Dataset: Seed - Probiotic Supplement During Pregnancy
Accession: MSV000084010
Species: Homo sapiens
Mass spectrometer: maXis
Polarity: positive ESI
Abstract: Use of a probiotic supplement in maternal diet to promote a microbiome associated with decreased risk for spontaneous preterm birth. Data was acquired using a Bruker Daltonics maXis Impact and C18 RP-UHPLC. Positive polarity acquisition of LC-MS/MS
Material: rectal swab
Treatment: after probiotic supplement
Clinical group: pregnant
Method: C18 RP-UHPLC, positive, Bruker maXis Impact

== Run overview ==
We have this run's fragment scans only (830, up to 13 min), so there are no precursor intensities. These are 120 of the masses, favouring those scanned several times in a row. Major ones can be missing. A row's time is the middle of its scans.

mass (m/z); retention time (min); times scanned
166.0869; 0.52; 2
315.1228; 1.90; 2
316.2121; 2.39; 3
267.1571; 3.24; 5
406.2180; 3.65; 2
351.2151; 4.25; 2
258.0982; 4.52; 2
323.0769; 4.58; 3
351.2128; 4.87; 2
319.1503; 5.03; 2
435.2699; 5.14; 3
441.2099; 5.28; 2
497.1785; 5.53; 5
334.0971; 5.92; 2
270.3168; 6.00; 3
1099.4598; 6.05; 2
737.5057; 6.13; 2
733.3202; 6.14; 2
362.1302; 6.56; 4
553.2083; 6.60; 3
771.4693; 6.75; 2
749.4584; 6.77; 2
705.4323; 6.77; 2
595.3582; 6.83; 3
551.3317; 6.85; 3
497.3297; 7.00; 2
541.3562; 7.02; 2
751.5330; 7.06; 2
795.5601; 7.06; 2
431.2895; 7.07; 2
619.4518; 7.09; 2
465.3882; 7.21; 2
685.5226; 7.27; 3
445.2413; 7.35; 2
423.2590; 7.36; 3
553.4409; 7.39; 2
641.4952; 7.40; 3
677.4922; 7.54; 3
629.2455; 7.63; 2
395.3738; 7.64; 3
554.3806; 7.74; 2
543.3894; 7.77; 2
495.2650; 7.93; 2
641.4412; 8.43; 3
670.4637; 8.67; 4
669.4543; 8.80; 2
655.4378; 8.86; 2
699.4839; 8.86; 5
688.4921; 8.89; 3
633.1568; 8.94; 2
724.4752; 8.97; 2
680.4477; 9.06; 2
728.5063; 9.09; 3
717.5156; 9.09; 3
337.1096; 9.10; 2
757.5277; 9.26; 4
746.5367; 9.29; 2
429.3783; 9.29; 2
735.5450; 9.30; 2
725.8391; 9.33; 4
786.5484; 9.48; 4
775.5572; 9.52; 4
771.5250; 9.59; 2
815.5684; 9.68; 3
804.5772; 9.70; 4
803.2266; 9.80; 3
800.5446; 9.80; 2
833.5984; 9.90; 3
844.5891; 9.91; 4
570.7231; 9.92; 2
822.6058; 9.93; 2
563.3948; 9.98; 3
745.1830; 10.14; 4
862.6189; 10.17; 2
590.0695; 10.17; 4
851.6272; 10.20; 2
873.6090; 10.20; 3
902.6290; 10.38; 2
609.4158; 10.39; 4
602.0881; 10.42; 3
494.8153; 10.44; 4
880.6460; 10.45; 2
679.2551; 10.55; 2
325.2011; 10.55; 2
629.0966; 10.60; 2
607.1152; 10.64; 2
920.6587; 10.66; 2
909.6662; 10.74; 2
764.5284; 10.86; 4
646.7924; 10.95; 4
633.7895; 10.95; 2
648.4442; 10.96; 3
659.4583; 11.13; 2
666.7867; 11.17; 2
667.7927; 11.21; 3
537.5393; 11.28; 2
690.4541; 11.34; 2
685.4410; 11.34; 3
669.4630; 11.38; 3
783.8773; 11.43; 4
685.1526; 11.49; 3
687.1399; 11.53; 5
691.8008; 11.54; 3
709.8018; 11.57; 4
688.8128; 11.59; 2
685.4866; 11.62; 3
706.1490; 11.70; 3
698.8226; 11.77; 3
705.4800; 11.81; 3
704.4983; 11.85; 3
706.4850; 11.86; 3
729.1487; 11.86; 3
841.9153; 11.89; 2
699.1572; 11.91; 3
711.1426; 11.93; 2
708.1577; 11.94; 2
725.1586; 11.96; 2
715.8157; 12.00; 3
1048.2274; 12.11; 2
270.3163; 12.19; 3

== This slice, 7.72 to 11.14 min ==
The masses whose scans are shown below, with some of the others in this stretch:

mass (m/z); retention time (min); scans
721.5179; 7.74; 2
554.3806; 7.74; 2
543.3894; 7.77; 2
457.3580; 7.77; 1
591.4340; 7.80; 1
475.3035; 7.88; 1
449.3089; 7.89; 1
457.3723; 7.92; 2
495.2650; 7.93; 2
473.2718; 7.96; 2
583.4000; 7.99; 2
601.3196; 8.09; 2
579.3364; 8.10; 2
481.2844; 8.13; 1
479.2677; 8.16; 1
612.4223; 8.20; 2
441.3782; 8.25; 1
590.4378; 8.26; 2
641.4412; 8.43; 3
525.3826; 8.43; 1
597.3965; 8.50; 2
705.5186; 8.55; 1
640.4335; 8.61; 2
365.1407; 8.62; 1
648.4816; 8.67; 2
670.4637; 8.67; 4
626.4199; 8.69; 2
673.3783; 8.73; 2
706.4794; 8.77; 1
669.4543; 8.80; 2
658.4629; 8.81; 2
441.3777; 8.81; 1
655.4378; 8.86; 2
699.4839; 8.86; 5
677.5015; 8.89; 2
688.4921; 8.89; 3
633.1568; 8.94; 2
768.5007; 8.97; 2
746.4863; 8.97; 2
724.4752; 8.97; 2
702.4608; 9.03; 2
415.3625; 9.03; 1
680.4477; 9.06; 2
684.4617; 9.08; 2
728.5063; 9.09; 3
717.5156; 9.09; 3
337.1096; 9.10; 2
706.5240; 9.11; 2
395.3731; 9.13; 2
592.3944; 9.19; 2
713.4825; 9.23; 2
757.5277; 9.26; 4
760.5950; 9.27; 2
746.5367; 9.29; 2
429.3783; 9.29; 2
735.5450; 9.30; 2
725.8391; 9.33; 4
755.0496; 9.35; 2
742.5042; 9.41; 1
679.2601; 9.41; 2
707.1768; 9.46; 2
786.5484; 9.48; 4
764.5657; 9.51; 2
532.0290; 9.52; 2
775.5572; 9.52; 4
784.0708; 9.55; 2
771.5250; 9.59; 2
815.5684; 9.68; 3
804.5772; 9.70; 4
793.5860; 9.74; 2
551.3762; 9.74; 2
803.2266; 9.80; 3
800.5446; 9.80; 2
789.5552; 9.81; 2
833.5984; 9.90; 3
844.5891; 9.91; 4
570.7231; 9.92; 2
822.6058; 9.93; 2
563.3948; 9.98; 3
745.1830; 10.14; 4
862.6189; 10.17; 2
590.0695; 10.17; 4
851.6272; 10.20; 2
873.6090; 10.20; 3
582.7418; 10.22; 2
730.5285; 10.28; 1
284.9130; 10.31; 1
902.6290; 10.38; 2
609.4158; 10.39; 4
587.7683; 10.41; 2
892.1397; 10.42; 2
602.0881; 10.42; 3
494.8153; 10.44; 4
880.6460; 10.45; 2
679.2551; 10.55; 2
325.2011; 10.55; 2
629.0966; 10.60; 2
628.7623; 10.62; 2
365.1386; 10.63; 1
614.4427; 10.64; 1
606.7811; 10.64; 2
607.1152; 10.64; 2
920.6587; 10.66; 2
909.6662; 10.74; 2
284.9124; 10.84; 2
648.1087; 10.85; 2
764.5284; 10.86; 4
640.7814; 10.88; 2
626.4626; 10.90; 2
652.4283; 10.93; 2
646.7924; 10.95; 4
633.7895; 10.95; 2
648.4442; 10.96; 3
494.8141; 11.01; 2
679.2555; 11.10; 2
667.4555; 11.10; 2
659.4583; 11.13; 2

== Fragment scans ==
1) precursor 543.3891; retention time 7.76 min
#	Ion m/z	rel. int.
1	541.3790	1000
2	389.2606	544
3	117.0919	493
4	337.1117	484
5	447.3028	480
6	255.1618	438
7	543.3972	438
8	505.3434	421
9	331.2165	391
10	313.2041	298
No formula scored well. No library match.

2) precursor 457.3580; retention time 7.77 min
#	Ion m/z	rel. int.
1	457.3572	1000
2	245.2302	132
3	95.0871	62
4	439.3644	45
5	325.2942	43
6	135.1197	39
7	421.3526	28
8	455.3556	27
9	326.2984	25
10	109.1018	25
Fragments with one fitting formula: 95.0871 C7H11+. No formula scored well. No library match.

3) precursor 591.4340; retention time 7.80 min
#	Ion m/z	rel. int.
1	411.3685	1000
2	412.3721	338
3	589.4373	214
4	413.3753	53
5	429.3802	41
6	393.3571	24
Precursor loses C6H12O6 to 411.3685. Best ion formula, uncertain: C35H59O7+. This scan alone may not settle the call.

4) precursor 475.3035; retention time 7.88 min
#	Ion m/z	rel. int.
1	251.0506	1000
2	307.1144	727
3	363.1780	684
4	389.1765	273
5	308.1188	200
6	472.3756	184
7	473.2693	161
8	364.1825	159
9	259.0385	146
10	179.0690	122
Best ion formula, uncertain: C28H44O4P+. This scan alone may not settle the call. Much of the strong signal is not assigned to this ion.

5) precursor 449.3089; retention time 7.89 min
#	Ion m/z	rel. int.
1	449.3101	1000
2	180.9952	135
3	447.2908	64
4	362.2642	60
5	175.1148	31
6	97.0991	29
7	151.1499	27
Fragments with one fitting formula: 151.1499 C11H19+. Candidate ion formulas, none certain: C27H45O3S+ 0.15. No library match.

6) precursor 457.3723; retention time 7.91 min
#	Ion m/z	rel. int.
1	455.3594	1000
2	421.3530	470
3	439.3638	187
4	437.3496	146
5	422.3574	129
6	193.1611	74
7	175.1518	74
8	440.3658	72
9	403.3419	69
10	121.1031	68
Precursor loses H2O to 439.3638, 2 H2O to 421.3530. Best ion formula, uncertain: C30H49O3+. This scan alone may not settle the call.

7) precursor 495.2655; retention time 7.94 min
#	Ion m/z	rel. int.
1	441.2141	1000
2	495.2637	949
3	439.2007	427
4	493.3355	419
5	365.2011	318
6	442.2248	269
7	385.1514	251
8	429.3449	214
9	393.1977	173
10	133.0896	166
Precursor loses C4H8 to 439.2007. No formula scored well. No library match.

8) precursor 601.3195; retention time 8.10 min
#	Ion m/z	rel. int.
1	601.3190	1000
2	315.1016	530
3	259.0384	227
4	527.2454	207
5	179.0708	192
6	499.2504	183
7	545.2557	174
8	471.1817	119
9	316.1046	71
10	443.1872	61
Precursor loses C4H8 to 545.2557. Best ion formula, uncertain: C28H51NaO10P+. This scan alone may not settle the call.

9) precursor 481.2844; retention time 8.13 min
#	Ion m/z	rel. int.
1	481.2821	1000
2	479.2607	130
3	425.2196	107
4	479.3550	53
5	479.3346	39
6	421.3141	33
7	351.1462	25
Precursor loses C4H8 to 425.2196. Best ion formula, uncertain: C32H37N2O2+. This scan alone may not settle the call.

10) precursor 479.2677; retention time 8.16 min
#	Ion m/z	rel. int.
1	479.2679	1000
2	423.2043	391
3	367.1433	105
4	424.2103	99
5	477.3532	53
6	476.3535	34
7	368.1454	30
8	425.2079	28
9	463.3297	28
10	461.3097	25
Precursor loses C4H8 to 423.2043. Best ion formula, uncertain: C24H40NaO8+. This scan alone may not settle the call.
Structure candidates for C24H40O8 [M+Na]+, most likely first: 0.26 CC(C)(C)OC(=O)CCOCCOCCOCCOCCOCCOCc1ccccc1 | 0.74 not listed

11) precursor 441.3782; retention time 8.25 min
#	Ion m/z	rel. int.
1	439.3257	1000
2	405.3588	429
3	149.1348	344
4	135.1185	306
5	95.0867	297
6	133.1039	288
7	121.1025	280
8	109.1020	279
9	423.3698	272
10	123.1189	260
Precursor loses H2O to 423.3698, 2 H2O to 405.3588. Fragments with one fitting formula: 135.1185 C10H15+, 123.1189 C9H15+, 121.1025 C9H13+, 109.1020 C8H13+, 95.0867 C7H11+. No formula scored well. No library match.

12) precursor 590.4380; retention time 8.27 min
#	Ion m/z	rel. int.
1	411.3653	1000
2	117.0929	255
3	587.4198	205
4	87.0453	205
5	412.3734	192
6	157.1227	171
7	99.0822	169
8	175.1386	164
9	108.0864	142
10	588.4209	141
Fragments with one fitting formula: 117.0929 C6H13O2+, 99.0822 C6H11O+, 87.0453 C4H7O2+. No formula scored well. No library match.

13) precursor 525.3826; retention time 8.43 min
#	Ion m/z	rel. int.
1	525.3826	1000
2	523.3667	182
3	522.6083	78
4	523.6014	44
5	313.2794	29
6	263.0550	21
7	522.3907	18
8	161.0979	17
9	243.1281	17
Best ion formula, uncertain: C28H54NaO7+. This scan alone may not settle the call.

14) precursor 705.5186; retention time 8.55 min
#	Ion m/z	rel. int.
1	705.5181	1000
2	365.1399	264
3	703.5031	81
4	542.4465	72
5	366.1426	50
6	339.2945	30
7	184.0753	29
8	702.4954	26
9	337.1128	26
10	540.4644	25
Candidate ion formulas, none certain: C37H74N2O8P+ 0.09. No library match.

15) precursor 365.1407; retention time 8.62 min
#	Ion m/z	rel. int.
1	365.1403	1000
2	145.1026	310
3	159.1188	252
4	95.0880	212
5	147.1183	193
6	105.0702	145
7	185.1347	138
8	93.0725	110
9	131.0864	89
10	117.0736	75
Best ion formula, uncertain: C22H21O5+.

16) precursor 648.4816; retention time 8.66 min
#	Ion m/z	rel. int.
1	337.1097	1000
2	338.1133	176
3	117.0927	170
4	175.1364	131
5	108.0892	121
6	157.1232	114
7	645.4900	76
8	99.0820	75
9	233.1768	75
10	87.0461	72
Fragments with one fitting formula: 117.0927 C6H13O2+, 87.0461 C4H7O2+. No formula scored well. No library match.

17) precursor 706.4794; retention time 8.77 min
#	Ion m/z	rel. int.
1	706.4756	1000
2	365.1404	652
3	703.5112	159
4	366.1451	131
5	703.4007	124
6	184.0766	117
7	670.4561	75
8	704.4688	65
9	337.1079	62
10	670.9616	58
Precursor loses 2 H2O to 670.4561. Best ion formula, uncertain: C40H69NO7P+. This scan alone may not settle the call.

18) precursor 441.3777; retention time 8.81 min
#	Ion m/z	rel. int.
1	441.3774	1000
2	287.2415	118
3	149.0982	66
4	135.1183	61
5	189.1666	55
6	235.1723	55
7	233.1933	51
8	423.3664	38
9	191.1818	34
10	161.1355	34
Precursor loses H2O to 423.3664. Likely 11-oxo-alpha-amyrin, CC1CCC2(C)CCC3(C)C(=CC(=O)C4C5(C)CCC(O)C(C)(C)C5CCC43C)C2C1C (C30H48O2, [M+H]+). Likely class: Prenol lipids.
Structure candidates for C30H48O2 [M+H]+, most likely first: 0.73 11-oxo-alpha-amyrin, CC1CCC2(C)CCC3(C)C(=CC(=O)C4C5(C)CCC(O)C(C)(C)C5CCC43C)C2C1C | 0.16 11-oxo-beta-amyrin, CC1(C)CCC2(C)CCC3(C)C(=CC(=O)C4C5(C)CCC(O)C(C)(C)C5CCC43C)C2C1 | 0.11 not listed

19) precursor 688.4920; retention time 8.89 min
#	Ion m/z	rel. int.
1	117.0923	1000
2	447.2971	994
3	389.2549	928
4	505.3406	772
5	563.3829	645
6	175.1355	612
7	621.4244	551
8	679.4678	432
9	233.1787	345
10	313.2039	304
Best ion formula, uncertain: C37H70NO10+. This ion alone may not settle the call.

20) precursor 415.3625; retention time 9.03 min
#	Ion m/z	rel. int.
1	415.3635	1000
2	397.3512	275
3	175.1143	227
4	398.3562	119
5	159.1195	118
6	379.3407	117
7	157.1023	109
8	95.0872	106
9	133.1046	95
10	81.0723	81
Precursor loses H2O to 397.3512, 2 H2O to 379.3407. Fragments with one fitting formula: 95.0872 C7H11+. Candidate ion formulas, none certain: C25H51O2S+ 0.09. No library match.

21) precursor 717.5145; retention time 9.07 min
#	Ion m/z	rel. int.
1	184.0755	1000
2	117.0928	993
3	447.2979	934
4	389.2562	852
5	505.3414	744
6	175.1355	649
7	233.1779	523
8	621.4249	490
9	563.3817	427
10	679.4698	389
Fragments with one fitting formula: 117.0928 C6H13O2+. No formula scored well. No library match.

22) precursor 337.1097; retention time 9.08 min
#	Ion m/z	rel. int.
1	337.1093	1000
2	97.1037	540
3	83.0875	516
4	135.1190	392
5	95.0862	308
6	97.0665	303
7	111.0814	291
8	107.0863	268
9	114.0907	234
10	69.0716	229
Fragments with one fitting formula: 107.0863 C8H11+, 97.0665 C6H9O+, 95.0862 C7H11+, 83.0875 C6H11+, 69.0716 C5H9+. No formula scored well. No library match.

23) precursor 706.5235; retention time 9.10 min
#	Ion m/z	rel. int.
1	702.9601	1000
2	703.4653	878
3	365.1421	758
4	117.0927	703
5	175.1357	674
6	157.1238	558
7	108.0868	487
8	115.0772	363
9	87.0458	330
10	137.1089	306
Fragments with one fitting formula: 137.1089 C8H13N2+, 115.0772 C6H11O2+, 87.0458 C4H7O2+. No formula scored well. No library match.

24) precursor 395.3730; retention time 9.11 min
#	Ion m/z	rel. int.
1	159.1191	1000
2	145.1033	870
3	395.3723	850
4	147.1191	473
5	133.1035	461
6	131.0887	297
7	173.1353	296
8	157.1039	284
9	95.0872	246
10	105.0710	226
Best ion formula, uncertain: C29H47+. This scan alone may not settle the call. Much of the strong signal is not assigned to this ion.

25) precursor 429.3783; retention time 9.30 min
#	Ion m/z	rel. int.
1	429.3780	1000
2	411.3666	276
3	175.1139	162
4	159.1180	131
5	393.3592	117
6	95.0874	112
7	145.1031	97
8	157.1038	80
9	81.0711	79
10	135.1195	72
Precursor loses H2O to 411.3666, 2 H2O to 393.3592. Assigned product ions: 411.3666 C29H47O+, 175.1139 C12H15O+, 159.1180 C12H15+. Tentatively CCC(CCC(C)C1CCC2C3C(=O)C=C4CC(O)CCC4(C)C3CCC12C)C(C)C or a related isomer (C29H48O2, [M+H]+). Likely class: Steroids and steroid derivatives.
Structure candidates for C29H48O2 [M+H]+, most likely first: 0.24 CCC(CCC(C)C1CCC2C3C(=O)C=C4CC(O)CCC4(C)C3CCC12C)C(C)C | 0.10 6alpha-hydroxystigmast-4-en-3-one, CCC(CCC(C)C1CCC2C3CC(O)C4=CC(=O)CCC4(C)C3CCC12C)C(C)C | 0.05 CCC(CCC(C)C1CCC2C3C(C=O)=C4CC(O)CCC4(C)C3CCC12C)C(C)C | 0.61 not listed

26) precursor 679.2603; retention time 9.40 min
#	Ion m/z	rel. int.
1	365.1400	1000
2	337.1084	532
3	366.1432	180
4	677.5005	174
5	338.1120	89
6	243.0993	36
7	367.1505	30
Candidate ion formulas, none certain: C33H43O15+ 0.40. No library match.

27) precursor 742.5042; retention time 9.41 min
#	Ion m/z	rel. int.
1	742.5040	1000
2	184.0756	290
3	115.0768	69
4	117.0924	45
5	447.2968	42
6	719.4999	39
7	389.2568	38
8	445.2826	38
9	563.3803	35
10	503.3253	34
Candidate ion formulas, none certain: C40H73NO9P+ 0.33. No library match.

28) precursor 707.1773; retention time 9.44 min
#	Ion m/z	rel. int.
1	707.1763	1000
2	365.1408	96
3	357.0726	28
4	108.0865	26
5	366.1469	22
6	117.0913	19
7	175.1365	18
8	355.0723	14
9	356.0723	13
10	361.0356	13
Reads as siloxane background ion. This scan alone may not settle the call.

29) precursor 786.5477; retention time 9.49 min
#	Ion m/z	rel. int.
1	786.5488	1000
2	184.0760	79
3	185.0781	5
Best ion formula, uncertain: C44H78NNaO7P+. This ion alone may not settle the call.

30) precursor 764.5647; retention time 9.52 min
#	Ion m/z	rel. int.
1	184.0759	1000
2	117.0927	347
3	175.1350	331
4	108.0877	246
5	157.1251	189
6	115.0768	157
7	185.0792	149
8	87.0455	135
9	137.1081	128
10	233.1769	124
Fragment formulas: 184.0759 C12H10NO+, 117.0927 C6H13O2+. Level 3: PC O-36:6 | C44H78NO7P | [M+H]+.

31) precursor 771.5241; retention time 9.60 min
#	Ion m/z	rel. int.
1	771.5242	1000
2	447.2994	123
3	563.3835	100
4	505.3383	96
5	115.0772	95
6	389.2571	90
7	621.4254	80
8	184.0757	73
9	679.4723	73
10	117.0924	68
Fragments with one fitting formula: 115.0772 C6H11O2+. No formula scored well. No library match.

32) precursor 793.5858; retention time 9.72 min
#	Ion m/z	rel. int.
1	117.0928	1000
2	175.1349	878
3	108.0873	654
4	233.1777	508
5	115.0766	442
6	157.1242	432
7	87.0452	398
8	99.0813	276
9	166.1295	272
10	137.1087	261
Fragments with one fitting formula: 157.1242 C9H17O2+, 137.1087 C8H13N2+, 117.0928 C6H13O2+, 87.0452 C4H7O2+. No formula scored well. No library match.

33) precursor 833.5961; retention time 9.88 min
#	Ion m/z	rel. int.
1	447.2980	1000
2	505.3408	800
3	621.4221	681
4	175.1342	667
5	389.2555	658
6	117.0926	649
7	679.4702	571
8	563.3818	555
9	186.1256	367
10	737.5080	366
No formula scored well. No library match.

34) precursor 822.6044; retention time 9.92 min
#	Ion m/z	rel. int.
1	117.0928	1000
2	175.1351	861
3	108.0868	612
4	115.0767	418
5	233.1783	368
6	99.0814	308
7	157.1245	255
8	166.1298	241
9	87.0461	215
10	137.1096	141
Fragments with one fitting formula: 117.0928 C6H13O2+, 87.0461 C4H7O2+. No formula scored well. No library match.

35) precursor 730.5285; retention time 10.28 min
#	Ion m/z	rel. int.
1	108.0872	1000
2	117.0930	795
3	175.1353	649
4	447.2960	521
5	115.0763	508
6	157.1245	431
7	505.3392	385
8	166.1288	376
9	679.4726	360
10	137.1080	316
Fragments with one fitting formula: 157.1245 C9H17O2+, 117.0930 C6H13O2+. No formula scored well. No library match.

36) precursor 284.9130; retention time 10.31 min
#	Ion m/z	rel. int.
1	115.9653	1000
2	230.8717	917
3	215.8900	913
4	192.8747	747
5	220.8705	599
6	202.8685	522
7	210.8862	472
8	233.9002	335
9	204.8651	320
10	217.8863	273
Reads as inorganic or metal-containing ion.

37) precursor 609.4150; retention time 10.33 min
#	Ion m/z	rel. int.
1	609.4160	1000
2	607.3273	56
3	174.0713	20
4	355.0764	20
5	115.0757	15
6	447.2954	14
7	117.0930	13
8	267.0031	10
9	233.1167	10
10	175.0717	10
Reads as siloxane background ion. This scan alone may not settle the call.

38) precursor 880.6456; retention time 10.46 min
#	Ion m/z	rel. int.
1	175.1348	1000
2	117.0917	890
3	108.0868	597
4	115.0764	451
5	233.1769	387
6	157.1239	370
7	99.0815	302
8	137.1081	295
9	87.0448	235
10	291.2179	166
Fragments with one fitting formula: 137.1081 C8H13N2+, 87.0448 C4H7O2+. No formula scored well. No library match.

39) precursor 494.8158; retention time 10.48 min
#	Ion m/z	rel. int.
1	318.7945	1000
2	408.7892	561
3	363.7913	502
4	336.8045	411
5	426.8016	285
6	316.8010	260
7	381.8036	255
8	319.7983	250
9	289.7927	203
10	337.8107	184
Reads as inorganic or metal-containing ion.

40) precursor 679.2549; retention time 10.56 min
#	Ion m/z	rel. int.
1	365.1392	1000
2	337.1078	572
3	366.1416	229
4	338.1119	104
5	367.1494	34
Candidate ion formulas, none certain: C40H39O10+ 0.14. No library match.

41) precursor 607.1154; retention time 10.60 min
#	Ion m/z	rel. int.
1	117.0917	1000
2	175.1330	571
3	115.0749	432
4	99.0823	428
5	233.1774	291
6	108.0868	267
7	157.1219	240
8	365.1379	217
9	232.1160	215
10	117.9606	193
Fragments with one fitting formula: 99.0823 C6H11O+. No formula scored well. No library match.

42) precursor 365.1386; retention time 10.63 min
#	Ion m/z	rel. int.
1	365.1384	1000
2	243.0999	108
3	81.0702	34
Tentatively Di(propylene glycol) dibenzoate, CC(COCC(C)OC(=O)c1ccccc1)OC(=O)c1ccccc1 or a related isomer (C20H22O5, [M+Na]+). This scan alone may not settle the call.
Structure candidates for C20H22O5 [M+Na]+, most likely first: 0.33 Di(propylene glycol) dibenzoate, CC(COCC(C)OC(=O)c1ccccc1)OC(=O)c1ccccc1 | 0.07 2-(2-benzoyloxypropoxy)propyl benzoate, CC(COC(=O)c1ccccc1)OCC(C)OC(=O)c1ccccc1 | 0.60 not listed

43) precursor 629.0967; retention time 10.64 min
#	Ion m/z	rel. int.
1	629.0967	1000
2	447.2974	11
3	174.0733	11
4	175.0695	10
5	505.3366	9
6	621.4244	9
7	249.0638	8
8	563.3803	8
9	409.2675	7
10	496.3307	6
Reads as siloxane background ion. This scan alone may not settle the call.

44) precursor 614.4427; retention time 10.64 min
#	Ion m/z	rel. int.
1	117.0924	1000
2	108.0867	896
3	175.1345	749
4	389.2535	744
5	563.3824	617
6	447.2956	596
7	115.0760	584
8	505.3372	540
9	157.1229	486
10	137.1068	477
No formula scored well. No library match.

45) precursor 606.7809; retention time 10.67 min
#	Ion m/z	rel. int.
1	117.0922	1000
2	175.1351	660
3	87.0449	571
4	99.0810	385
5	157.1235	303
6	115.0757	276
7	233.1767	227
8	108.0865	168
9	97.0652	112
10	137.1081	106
Fragments with one fitting formula: 137.1081 C8H13N2+, 87.0449 C4H7O2+. No formula scored well. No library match.

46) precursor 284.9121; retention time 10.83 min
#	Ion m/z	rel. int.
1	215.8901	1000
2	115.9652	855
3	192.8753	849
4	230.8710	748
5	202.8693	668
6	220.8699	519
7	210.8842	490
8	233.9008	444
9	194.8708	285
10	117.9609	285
Reads as inorganic or metal-containing ion.

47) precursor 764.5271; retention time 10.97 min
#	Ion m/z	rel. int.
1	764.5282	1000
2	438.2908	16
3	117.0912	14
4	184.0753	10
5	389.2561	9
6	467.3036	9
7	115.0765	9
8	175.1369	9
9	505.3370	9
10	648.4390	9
Best ion formula, uncertain: C43H75NO8P+. This scan alone may not settle the call.

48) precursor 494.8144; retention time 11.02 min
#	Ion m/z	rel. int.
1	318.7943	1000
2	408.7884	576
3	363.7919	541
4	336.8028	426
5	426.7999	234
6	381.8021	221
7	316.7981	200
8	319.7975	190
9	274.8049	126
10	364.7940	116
Reads as inorganic or metal-containing ion.

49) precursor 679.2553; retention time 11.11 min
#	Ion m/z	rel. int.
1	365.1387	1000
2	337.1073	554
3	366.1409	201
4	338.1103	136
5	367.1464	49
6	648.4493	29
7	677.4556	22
Candidate ion formulas, none certain: C28H43N2O17+ 0.09. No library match.

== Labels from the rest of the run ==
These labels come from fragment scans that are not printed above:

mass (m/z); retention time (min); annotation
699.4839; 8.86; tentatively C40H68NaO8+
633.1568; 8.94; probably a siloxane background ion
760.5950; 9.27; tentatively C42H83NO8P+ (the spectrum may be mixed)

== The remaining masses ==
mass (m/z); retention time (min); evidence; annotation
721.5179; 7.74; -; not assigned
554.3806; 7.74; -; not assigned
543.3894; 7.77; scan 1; not assigned
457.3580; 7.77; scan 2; not assigned
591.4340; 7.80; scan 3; tentatively C35H59O7+
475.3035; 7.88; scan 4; tentatively C28H44O4P+ (the spectrum may be mixed)
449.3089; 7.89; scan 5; not assigned
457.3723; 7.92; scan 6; tentatively C30H49O3+
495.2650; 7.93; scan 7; not assigned
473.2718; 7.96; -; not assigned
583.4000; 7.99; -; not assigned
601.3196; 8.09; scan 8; tentatively C28H51NaO10P+
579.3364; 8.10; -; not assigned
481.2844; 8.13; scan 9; tentatively C32H37N2O2+
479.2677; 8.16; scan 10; tentatively C24H40NaO8+
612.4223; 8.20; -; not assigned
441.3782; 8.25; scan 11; not assigned
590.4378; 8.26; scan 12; not assigned
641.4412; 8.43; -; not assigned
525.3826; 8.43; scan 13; tentatively C28H54NaO7+
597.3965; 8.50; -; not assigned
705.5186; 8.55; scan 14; not assigned
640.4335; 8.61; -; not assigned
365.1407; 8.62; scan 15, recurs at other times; tentatively C22H21O5+ (perhaps background, or a peak's tail)
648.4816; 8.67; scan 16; not assigned
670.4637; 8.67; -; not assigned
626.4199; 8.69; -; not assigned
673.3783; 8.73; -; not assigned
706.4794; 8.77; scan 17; tentatively C40H69NO7P+
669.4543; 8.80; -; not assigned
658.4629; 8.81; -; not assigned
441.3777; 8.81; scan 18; likely 11-oxo-alpha-amyrin, C30H48O2 [M+H]+
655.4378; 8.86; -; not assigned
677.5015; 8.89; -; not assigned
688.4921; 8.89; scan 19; tentatively C37H70NO10+
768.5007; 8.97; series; likely an ethoxylated polymer, in a series with steps of C2H4O
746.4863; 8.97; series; likely an ethoxylated polymer, in a series with steps of C2H4O
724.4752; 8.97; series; likely an ethoxylated polymer, in a series with steps of C2H4O
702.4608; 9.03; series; likely an ethoxylated polymer, in a series with steps of C2H4O
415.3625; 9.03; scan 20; not assigned
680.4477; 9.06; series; likely an ethoxylated polymer, in a series with steps of C2H4O
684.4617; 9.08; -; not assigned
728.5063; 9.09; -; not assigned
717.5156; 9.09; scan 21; not assigned
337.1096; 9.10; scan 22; not assigned
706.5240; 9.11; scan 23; not assigned
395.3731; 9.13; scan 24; tentatively C29H47+ (the spectrum may be mixed)
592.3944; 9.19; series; likely an ethoxylated polymer, in a series with steps of C2H4O
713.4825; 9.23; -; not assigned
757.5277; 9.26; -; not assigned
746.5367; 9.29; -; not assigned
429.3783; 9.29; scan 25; tentatively CCC(CCC(C)C1CCC2C3C(=O)C=C4CC(O)CCC4(C)C3CCC12C)C(C)C or an isomer, C29H48O2 [M+H]+
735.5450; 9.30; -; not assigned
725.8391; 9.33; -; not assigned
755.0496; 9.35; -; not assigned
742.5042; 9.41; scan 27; not assigned
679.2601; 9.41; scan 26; not assigned
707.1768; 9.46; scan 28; probably a siloxane background ion
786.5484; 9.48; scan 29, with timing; probably [M+Na]+ of the molecule that gives 764.5657 (PC O-36:6)
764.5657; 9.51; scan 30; PC O-36:6, C44H78NO7P [M+H]+
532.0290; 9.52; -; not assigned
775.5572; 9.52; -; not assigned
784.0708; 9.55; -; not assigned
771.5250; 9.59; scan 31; not assigned
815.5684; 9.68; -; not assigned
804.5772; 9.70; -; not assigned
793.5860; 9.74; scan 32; not assigned
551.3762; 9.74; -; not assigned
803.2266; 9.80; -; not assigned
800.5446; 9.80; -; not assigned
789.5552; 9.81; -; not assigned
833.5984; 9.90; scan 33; not assigned
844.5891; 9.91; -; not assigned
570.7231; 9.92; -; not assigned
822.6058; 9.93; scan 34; not assigned
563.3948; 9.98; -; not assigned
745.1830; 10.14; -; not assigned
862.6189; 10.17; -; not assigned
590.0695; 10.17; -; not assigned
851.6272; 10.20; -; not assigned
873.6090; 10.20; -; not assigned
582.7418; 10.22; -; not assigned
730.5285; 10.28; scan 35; not assigned
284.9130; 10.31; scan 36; probably an inorganic or metal-containing ion
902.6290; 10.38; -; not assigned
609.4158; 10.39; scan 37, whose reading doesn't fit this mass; not assigned
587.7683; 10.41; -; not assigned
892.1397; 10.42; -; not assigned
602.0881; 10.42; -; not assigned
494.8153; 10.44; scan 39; probably an inorganic or metal-containing ion
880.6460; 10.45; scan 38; not assigned
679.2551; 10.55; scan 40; not assigned
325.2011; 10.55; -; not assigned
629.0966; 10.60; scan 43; probably a siloxane background ion
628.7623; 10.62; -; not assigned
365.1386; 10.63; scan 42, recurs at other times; tentatively Di(propylene glycol) dibenzoate or an isomer, C20H22O5 [M+Na]+, usually a lab contaminant (perhaps background, or a peak's tail)
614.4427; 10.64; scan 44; not assigned
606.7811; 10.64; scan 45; not assigned
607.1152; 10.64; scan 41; not assigned
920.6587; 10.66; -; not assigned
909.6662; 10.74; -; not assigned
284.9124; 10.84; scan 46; probably an inorganic or metal-containing ion
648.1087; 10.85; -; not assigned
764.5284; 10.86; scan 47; tentatively C43H75NO8P+
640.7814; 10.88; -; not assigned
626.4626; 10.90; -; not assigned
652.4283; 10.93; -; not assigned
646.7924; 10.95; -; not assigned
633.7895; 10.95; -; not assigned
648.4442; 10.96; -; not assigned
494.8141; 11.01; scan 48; probably an inorganic or metal-containing ion
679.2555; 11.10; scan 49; not assigned
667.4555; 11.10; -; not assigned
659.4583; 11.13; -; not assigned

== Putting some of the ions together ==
- At 9.51 min, 2 masses probably come from one molecule, PC O-36:6 (C44H78NO7P): 764.5657 [M+H]+ and 786.5484 [M+Na]+.